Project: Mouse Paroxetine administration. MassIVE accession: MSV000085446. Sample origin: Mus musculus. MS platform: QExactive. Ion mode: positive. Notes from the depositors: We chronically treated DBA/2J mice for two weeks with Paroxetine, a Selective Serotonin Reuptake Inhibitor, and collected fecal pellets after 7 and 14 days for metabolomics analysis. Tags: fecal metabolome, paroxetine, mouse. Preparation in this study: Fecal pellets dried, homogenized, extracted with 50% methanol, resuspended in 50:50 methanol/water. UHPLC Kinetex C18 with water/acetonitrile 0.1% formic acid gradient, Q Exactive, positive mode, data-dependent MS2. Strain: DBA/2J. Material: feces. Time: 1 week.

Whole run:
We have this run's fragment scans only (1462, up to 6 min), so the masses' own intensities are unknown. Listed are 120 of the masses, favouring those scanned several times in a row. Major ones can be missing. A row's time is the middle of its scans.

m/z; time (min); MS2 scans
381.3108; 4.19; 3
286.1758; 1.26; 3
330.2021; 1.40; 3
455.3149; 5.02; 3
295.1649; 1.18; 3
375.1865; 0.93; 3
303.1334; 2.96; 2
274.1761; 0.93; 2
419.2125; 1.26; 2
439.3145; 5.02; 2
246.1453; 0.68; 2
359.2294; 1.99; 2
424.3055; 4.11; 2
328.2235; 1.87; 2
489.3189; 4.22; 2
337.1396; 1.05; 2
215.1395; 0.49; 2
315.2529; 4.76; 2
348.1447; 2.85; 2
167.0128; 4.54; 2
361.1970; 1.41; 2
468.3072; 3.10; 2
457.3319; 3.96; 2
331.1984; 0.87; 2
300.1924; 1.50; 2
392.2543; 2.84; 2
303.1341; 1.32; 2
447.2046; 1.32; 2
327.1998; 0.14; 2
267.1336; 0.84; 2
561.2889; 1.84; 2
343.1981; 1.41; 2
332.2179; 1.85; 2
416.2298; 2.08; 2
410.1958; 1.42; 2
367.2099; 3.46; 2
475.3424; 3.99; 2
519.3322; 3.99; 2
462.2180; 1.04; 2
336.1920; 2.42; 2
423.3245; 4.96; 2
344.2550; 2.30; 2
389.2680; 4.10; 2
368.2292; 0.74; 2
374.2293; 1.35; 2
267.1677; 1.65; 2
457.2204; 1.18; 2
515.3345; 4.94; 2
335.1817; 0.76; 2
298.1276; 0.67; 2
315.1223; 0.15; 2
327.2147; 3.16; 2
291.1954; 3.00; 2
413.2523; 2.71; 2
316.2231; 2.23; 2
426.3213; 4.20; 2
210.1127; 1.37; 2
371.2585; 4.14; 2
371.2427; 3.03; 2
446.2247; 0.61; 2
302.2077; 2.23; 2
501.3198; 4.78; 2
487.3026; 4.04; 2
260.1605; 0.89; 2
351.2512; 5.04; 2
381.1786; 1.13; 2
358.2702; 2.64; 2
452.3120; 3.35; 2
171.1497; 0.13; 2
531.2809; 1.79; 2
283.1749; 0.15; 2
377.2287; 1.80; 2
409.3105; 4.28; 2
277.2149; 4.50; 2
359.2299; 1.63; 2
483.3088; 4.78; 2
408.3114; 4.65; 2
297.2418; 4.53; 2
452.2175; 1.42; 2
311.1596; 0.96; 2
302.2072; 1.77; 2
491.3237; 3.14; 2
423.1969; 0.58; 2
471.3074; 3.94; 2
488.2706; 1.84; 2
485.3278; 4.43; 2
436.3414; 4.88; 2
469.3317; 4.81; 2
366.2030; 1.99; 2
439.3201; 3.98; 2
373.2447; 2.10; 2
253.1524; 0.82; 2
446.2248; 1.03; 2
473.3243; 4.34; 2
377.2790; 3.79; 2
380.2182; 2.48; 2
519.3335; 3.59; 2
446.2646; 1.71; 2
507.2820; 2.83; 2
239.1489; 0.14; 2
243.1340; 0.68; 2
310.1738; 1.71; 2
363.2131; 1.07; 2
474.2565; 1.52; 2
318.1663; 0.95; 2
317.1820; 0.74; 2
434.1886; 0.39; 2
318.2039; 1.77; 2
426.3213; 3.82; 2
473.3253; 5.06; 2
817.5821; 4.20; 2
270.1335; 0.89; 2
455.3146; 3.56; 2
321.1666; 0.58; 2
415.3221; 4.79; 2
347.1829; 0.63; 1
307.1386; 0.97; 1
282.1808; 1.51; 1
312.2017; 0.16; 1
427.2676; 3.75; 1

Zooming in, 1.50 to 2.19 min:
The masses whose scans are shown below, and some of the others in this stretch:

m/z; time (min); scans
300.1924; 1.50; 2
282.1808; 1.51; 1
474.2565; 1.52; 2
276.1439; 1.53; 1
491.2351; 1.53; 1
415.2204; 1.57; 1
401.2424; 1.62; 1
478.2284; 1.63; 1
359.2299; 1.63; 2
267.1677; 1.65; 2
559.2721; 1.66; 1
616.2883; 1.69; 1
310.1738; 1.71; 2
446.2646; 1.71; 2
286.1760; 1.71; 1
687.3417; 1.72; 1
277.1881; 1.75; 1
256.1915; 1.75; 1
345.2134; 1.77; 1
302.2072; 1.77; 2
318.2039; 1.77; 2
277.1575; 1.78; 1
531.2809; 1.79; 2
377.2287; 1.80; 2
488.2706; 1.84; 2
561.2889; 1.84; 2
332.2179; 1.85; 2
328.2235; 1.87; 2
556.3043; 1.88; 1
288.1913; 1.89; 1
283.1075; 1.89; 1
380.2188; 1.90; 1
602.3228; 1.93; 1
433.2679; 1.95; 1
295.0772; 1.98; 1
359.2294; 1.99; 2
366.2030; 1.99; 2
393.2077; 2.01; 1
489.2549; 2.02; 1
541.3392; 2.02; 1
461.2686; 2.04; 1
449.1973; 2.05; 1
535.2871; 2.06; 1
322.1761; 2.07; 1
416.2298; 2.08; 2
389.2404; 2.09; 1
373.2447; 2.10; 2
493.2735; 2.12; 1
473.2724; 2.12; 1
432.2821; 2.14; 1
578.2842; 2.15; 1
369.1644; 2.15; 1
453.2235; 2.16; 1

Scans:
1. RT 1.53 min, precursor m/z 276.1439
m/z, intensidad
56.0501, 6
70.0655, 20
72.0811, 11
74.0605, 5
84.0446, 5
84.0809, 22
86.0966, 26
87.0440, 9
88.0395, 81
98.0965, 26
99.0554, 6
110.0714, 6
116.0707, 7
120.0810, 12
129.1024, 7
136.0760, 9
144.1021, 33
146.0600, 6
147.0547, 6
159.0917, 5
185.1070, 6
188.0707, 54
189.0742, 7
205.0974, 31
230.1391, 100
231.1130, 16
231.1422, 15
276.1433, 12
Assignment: Ion C12H22NO6+, likely [M+H]+ of C12H21NO6; structure open. (p = 0.96). Class: Carboxylic acids and derivatives.
Peak assignments: 276.1433: precursor; 230.1391: C11H20NO4+ (loss of CH2O2); 188.0707: C11H10NO2+; 146.0600: C9H8NO+; 144.1021: C7H14NO2+; 136.0760: C8H10NO+; 116.0707: C5H10NO2+; 98.0965: C6H12N+; 88.0395: C3H6NO2+; 87.0440: C4H7O2+; 86.0966: C5H12N+; 84.0809: C5H10N+; 84.0446: C4H6NO+; 74.0605: C3H8NO+; 72.0811: C4H10N+; 70.0655: C4H8N+; 56.0501: C3H6N+

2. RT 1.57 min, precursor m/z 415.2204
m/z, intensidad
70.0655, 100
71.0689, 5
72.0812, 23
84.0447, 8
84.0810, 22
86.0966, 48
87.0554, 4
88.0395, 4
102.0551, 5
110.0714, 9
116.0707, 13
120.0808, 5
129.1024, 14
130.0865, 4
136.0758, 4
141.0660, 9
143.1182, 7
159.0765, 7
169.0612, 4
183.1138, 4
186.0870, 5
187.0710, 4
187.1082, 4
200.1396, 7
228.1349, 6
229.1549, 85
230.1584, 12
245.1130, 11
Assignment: Ion C18H31N4O7+, likely [M+H]+ of C18H30N4O7; structure open. (p = 0.97).
Peak assignments: 245.1130: C10H17N2O5+; 229.1549: C11H21N2O3+; 228.1349: C10H18N3O3+; 200.1396: C9H18N3O2+; 186.0870: C7H12N3O3+; 183.1138: C9H15N2O2+; 159.0765: C6H11N2O3+; 143.1182: C7H15N2O+; 141.0660: C6H9N2O2+; 136.0758: C8H10NO+; 130.0865: C6H12NO2+; 129.1024: C6H13N2O+; 116.0707: C5H10NO2+; 110.0714: C5H8N3+; 102.0551: C4H8NO2+; 88.0395: C3H6NO2+; 86.0966: C5H12N+; 84.0810: C5H10N+; 84.0447: C4H6NO+; 72.0812: C4H10N+; 70.0655: C4H8N+

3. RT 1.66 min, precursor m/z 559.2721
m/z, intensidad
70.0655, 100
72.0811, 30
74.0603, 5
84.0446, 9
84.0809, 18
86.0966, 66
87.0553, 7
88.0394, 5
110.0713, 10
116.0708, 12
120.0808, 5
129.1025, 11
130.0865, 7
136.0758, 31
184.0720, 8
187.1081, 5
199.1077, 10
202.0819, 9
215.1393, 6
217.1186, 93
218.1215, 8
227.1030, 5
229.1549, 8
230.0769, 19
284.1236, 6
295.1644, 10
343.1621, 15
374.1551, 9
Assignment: Ion C23H39N6O10+, likely [M+H]+ of C23H38N6O10; structure open. (p = 0.97). Class: Polypeptides.
Peak assignments: 374.1551: C15H24N3O8+; 295.1644: C15H23N2O4+; 284.1236: C12H18N3O5+; 230.0769: C8H12N3O5+; 229.1549: C11H21N2O3+; 215.1393: C10H19N2O3+; 202.0819: C7H12N3O4+; 199.1077: C9H15N2O3+; 187.1081: C8H15N2O3+; 184.0720: C7H10N3O3+; 136.0758: C8H10NO+; 130.0865: C6H12NO2+; 129.1025: C6H13N2O+; 116.0708: C5H10NO2+; 110.0713: C5H8N3+; 88.0394: C3H6NO2+; 87.0553: C3H7N2O+; 86.0966: C5H12N+; 84.0809: C5H10N+; 84.0446: C4H6NO+; 74.0603: C3H8NO+; 72.0811: C4H10N+; 70.0655: C4H8N+

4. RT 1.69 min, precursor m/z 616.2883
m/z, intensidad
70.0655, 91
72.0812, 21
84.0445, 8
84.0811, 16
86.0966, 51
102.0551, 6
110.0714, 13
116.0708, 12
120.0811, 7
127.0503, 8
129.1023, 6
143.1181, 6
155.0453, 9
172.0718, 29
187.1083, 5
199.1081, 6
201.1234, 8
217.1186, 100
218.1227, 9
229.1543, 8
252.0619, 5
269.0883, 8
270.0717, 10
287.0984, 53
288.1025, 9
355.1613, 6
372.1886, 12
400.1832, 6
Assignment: Ion C25H42N7O11+, likely [M+H]+ of C25H41N7O11; structure open. (p = 0.96). Class: Peptidomimetics.
Peak assignments: 270.0717: C10H12N3O6+; 229.1543: C11H21N2O3+; 201.1234: C9H17N2O3+; 199.1081: C9H15N2O3+; 187.1083: C8H15N2O3+; 172.0718: C6H10N3O3+; 155.0453: C6H7N2O3+; 143.1181: C7H15N2O+; 129.1023: C6H13N2O+; 127.0503: C5H7N2O2+; 116.0708: C5H10NO2+; 110.0714: C5H8N3+; 102.0551: C4H8NO2+; 86.0966: C5H12N+; 84.0811: C5H10N+; 84.0445: C4H6NO+; 72.0812: C4H10N+; 70.0655: C4H8N+

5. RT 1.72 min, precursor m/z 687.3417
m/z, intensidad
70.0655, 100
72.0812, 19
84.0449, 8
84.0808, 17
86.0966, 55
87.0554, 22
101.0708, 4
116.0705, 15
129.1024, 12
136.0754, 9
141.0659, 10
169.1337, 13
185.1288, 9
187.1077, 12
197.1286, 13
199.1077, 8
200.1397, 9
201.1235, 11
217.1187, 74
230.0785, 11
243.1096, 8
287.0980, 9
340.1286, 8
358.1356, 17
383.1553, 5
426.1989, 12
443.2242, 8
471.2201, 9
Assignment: Fragments with one fitting formula: 141.0659 C6H9N2O2+, 116.0705 C5H10NO2+, 87.0554 C3H7N2O+, 86.0966 C5H12N+, 84.0808 C5H10N+, 84.0449 C4H6NO+, 72.0812 C4H10N+, 70.0655 C4H8N+. No confident formula. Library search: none.

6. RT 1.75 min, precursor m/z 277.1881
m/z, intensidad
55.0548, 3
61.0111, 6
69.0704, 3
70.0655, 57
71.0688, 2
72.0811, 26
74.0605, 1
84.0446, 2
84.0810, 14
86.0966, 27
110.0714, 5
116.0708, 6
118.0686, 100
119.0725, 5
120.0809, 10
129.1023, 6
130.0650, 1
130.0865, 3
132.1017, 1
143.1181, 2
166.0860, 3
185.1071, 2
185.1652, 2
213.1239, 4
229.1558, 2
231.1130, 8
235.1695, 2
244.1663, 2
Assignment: Fragments with one fitting formula: 116.0708 C5H10NO2+, 86.0966 C5H12N+, 84.0810 C5H10N+, 72.0811 C4H10N+, 70.0655 C4H8N+. No confident formula. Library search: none.

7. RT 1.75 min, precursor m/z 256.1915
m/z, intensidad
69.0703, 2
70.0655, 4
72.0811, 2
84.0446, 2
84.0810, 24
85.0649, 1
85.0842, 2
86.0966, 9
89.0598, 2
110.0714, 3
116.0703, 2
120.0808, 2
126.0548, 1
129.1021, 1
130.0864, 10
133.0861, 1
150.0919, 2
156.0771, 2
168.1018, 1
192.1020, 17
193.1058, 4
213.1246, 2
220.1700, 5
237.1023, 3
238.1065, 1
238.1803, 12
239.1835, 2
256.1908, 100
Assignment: Ion formula C14H26NO3+; adduct and structure open. (p = 0.99).
Peak assignments: 256.1908: precursor; 238.1803: C14H24NO2+ (loss of H2O); 220.1700: C14H22NO+ (loss of 2 H2O); 130.0864: C6H12NO2+; 126.0548: C6H8NO2+; 116.0703: C5H10NO2+; 86.0966: C5H12N+; 84.0810: C5H10N+; 84.0446: C4H6NO+; 72.0811: C4H10N+; 70.0655: C4H8N+; 69.0703: C5H9+

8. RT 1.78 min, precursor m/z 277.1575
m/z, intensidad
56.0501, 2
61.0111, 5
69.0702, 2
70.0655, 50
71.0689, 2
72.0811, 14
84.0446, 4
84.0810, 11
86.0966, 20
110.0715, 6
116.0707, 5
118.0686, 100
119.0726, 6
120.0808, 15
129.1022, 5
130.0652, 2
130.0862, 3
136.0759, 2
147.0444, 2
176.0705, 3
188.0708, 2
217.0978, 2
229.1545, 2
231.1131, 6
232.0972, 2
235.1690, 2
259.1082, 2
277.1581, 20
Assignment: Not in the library, but it fragments like Met-Leu (CSCCC(N)C(=O)NC(CC(C)C)C(=O)O) offset by +14.0157 = +CH2. (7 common, 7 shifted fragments) That gives C12H24N2O3S ([M+H]+). Treat the relationship as a lead only.
Peak assignments: 277.1581: precursor; 229.1545: C11H21N2O3+ (loss of CH4S); 130.0862: C6H12NO2+; 118.0686: C5H12NS+; 116.0707: C5H10NO2+; 86.0966: C5H12N+; 84.0810: C5H10N+; 70.0655: C4H8N+; 61.0111: C2H5S+; 56.0501: C3H6N+

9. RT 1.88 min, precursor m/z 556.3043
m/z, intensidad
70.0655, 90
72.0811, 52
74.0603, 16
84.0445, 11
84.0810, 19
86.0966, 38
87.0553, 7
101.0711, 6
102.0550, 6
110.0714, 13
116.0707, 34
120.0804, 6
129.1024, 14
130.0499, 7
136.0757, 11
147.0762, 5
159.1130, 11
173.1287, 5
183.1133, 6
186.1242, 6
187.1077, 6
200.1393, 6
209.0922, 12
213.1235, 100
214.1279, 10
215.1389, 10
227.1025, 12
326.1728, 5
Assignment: Fragments with one fitting formula: 130.0499 C5H8NO3+, 116.0707 C5H10NO2+, 102.0550 C4H8NO2+, 101.0711 C4H9N2O+, 87.0553 C3H7N2O+, 86.0966 C5H12N+, 84.0810 C5H10N+, 84.0445 C4H6NO+, 74.0603 C3H8NO+, 72.0811 C4H10N+, 70.0655 C4H8N+. No confident formula. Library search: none.

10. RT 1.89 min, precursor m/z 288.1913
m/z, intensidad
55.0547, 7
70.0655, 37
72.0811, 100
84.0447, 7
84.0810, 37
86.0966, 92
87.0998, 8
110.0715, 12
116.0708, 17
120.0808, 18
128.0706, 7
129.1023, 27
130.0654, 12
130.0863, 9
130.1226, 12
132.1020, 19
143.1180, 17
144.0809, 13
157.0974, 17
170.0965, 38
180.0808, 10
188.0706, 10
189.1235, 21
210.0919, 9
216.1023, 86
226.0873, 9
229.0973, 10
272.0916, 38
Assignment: Ion C13H26N3O4+, likely [M+H]+ of C13H25N3O4; structure open. This ion alone may not settle the call. (p = 0.75).
Peak assignments: 189.1235: C8H17N2O3+ (loss of C5H9NO); 170.0965: C12H12N+; 157.0974: C7H13N2O2+; 144.0809: C10H10N+; 143.1180: C7H15N2O+; 132.1020: C6H14NO2+; 130.1226: C7H16NO+; 130.0863: C6H12NO2+; 130.0654: C9H8N+; 129.1023: C6H13N2O+; 128.0706: C6H10NO2+; 116.0708: C5H10NO2+; 110.0715: C5H8N3+; 86.0966: C5H12N+; 84.0810: C5H10N+; 84.0447: C4H6NO+; 72.0811: C4H10N+; 70.0655: C4H8N+; 55.0547: C4H7+

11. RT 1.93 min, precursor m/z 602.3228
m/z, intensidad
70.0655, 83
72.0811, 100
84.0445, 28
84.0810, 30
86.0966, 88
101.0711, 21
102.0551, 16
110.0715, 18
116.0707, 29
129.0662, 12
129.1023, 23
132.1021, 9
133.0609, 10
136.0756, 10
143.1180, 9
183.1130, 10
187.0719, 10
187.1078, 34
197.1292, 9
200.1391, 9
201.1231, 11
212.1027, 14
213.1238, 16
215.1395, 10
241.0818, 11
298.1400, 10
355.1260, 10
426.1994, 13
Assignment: Fragments with one fitting formula: 116.0707 C5H10NO2+, 102.0551 C4H8NO2+, 101.0711 C4H9N2O+, 86.0966 C5H12N+, 84.0810 C5H10N+, 84.0445 C4H6NO+, 72.0811 C4H10N+, 70.0655 C4H8N+. No confident formula. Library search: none.

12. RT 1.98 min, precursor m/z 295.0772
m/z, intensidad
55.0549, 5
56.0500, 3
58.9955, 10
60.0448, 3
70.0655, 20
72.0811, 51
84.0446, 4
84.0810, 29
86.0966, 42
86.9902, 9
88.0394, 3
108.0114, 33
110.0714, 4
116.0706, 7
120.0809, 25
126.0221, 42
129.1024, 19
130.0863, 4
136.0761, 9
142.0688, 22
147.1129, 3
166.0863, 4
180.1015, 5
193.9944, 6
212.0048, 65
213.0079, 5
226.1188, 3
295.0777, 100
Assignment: Ion C10H19N2O4S2+, likely [M+H]+ of C10H18N2O4S2; structure open. (p = 0.77). Class: Carboxylic acids and derivatives.
Candidates for C10H18N2O4S2 [M+H]+, with the chance of each: CCC(C)C1=NC(C(=O)NCCS(=O)(=O)O)CS1 0.48; something else 0.52
Peak assignments: 295.0777: precursor; 212.0048: C5H10NO4S2+ (loss of C5H9N); 193.9944: C5H8NO3S2+; 180.1015: C10H14NO2+; 166.0863: C9H12NO2+; 147.1129: C6H15N2O2+; 142.0688: C7H12NS+; 136.0761: C8H10NO+; 130.0863: C6H12NO2+; 129.1024: C6H13N2O+; 126.0221: C2H8NO3S+; 116.0706: C5H10NO2+; 108.0114: C2H6NO2S+; 88.0394: C3H6NO2+; 86.9902: C3H3OS+; 86.0966: C5H12N+; 84.0810: C5H10N+; 84.0446: C4H6NO+; 72.0811: C4H10N+; 70.0655: C4H8N+; 60.0448: C2H6NO+; 58.9955: C2H3S+; 56.0500: C3H6N+; 55.0549: C4H7+

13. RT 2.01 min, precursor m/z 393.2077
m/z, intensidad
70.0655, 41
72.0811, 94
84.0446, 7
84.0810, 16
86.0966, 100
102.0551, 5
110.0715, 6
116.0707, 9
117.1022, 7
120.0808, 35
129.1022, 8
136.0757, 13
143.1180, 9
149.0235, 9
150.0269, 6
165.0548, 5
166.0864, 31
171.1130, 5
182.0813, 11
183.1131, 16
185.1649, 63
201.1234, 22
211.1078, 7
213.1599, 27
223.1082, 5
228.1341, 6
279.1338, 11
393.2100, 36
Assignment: Fragments with one fitting formula: 117.1022 C5H13N2O+, 116.0707 C5H10NO2+, 86.0966 C5H12N+, 84.0810 C5H10N+, 84.0446 C4H6NO+, 72.0811 C4H10N+, 70.0655 C4H8N+. No confident formula. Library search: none.

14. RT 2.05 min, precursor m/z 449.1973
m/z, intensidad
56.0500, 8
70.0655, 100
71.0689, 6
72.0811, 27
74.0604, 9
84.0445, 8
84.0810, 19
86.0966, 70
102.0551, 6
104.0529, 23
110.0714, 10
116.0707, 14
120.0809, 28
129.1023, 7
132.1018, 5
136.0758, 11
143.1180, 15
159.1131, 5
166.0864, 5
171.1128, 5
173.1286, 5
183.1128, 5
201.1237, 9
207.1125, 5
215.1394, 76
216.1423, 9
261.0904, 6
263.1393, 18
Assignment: Fragments with one fitting formula: 116.0707 C5H10NO2+, 102.0551 C4H8NO2+, 86.0966 C5H12N+, 84.0810 C5H10N+, 84.0445 C4H6NO+, 74.0604 C3H8NO+, 72.0811 C4H10N+, 70.0655 C4H8N+, 56.0500 C3H6N+. No confident formula. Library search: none.

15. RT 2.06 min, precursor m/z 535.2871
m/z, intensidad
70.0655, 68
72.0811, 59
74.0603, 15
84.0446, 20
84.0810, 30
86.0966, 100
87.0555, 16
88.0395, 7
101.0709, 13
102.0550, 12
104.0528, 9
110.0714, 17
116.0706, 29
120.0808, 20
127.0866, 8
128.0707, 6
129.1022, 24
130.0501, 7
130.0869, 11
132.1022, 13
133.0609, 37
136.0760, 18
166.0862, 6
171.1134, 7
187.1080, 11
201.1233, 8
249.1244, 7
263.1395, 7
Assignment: Fragments with one fitting formula: 130.0869 C6H12NO2+, 130.0501 C5H8NO3+, 116.0706 C5H10NO2+, 102.0550 C4H8NO2+, 101.0709 C4H9N2O+, 88.0395 C3H6NO2+, 87.0555 C3H7N2O+, 86.0966 C5H12N+, 84.0810 C5H10N+, 84.0446 C4H6NO+, 74.0603 C3H8NO+, 72.0811 C4H10N+, 70.0655 C4H8N+. Tentative formulas, best first: C24H43N2O11+, score 0.21. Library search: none.

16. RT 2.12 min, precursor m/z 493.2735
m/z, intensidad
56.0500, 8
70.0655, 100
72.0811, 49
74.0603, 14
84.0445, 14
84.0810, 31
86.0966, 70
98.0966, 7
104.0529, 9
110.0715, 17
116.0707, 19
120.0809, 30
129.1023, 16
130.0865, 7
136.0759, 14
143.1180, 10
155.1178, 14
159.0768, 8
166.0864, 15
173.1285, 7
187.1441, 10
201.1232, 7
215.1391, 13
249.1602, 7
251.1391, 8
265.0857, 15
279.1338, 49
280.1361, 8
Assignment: Fragments with one fitting formula: 116.0707 C5H10NO2+, 98.0966 C6H12N+, 86.0966 C5H12N+, 84.0810 C5H10N+, 84.0445 C4H6NO+, 74.0603 C3H8NO+, 72.0811 C4H10N+, 70.0655 C4H8N+, 56.0500 C3H6N+. Tentative formulas, best first: C26H41N2O5S+, score 0.31. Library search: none.

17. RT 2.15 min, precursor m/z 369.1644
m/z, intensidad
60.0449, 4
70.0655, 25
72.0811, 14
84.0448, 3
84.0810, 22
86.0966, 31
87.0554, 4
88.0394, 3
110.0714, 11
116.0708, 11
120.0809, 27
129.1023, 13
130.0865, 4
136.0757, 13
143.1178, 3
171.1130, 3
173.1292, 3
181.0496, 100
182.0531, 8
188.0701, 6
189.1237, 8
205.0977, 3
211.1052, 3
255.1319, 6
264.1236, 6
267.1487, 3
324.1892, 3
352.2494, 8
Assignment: Best ion formula, uncertain: C17H25N2O7+. This spectrum alone may not be enough to confirm it. (p = 0.50).
Peak assignments: 264.1236: C14H18NO4+; 189.1237: C8H17N2O3+; 188.0701: C11H10NO2+; 181.0496: C9H9O4+; 136.0757: C8H10NO+; 130.0865: C6H12NO2+; 129.1023: C6H13N2O+; 116.0708: C5H10NO2+; 86.0966: C5H12N+; 84.0810: C5H10N+; 72.0811: C4H10N+; 70.0655: C4H8N+

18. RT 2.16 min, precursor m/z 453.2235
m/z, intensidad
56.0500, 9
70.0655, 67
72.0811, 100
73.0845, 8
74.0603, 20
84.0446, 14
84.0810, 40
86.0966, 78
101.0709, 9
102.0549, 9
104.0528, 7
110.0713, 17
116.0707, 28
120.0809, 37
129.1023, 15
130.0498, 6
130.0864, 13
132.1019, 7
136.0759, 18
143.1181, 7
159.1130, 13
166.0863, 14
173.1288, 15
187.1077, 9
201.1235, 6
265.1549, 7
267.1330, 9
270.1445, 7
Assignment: Fragments with one fitting formula: 130.0498 C5H8NO3+, 116.0707 C5H10NO2+, 102.0549 C4H8NO2+, 101.0709 C4H9N2O+, 86.0966 C5H12N+, 84.0810 C5H10N+, 84.0446 C4H6NO+, 74.0603 C3H8NO+, 72.0811 C4H10N+, 70.0655 C4H8N+, 56.0500 C3H6N+. Tentative formulas, best first: C22H33N2O8+, score 0.20. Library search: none.

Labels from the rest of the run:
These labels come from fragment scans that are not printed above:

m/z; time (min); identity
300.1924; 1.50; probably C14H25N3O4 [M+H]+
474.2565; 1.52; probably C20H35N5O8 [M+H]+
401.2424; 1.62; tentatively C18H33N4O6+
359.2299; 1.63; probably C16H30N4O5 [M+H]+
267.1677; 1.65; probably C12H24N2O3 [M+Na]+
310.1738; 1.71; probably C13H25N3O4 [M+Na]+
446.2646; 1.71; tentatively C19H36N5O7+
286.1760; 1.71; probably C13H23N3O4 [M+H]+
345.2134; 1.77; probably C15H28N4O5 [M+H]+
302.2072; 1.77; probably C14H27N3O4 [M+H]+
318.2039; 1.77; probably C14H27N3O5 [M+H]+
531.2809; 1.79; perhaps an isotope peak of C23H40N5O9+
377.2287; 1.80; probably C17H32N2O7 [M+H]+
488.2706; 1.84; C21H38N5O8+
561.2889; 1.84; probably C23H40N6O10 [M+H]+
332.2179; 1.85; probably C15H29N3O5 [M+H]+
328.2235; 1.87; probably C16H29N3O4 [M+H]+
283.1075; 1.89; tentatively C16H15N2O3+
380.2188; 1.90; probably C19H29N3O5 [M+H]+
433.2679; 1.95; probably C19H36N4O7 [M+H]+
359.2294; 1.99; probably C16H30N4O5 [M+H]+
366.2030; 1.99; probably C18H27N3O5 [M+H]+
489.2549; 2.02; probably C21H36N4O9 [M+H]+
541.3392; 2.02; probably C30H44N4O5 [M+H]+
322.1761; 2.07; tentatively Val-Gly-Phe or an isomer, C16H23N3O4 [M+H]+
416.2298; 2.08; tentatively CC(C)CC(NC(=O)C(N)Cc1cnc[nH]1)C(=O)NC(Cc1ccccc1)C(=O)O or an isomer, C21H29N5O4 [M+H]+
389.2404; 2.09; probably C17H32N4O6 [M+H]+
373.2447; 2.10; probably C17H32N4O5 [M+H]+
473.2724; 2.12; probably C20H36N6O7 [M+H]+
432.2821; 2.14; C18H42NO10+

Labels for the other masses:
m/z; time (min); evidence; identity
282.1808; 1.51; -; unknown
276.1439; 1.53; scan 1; probably C12H21NO6 [M+H]+
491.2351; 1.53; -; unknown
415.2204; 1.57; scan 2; probably C18H30N4O7 [M+H]+
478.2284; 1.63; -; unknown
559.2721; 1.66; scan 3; probably C23H38N6O10 [M+H]+
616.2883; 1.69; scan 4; probably C25H41N7O11 [M+H]+
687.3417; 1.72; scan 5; unknown
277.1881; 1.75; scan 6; unknown
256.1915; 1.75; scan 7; C14H26NO3+
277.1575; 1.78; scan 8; probably C12H24N2O3S [M+H]+
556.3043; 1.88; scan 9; unknown
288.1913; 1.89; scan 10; probably C13H25N3O4 [M+H]+
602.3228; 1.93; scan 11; unknown
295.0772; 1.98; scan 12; probably C10H18N2O4S2 [M+H]+
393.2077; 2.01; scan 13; unknown
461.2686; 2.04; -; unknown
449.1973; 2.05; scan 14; unknown
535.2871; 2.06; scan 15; unknown
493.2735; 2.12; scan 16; unknown
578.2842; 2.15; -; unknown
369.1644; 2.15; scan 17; tentatively C17H25N2O7+
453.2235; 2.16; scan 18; unknown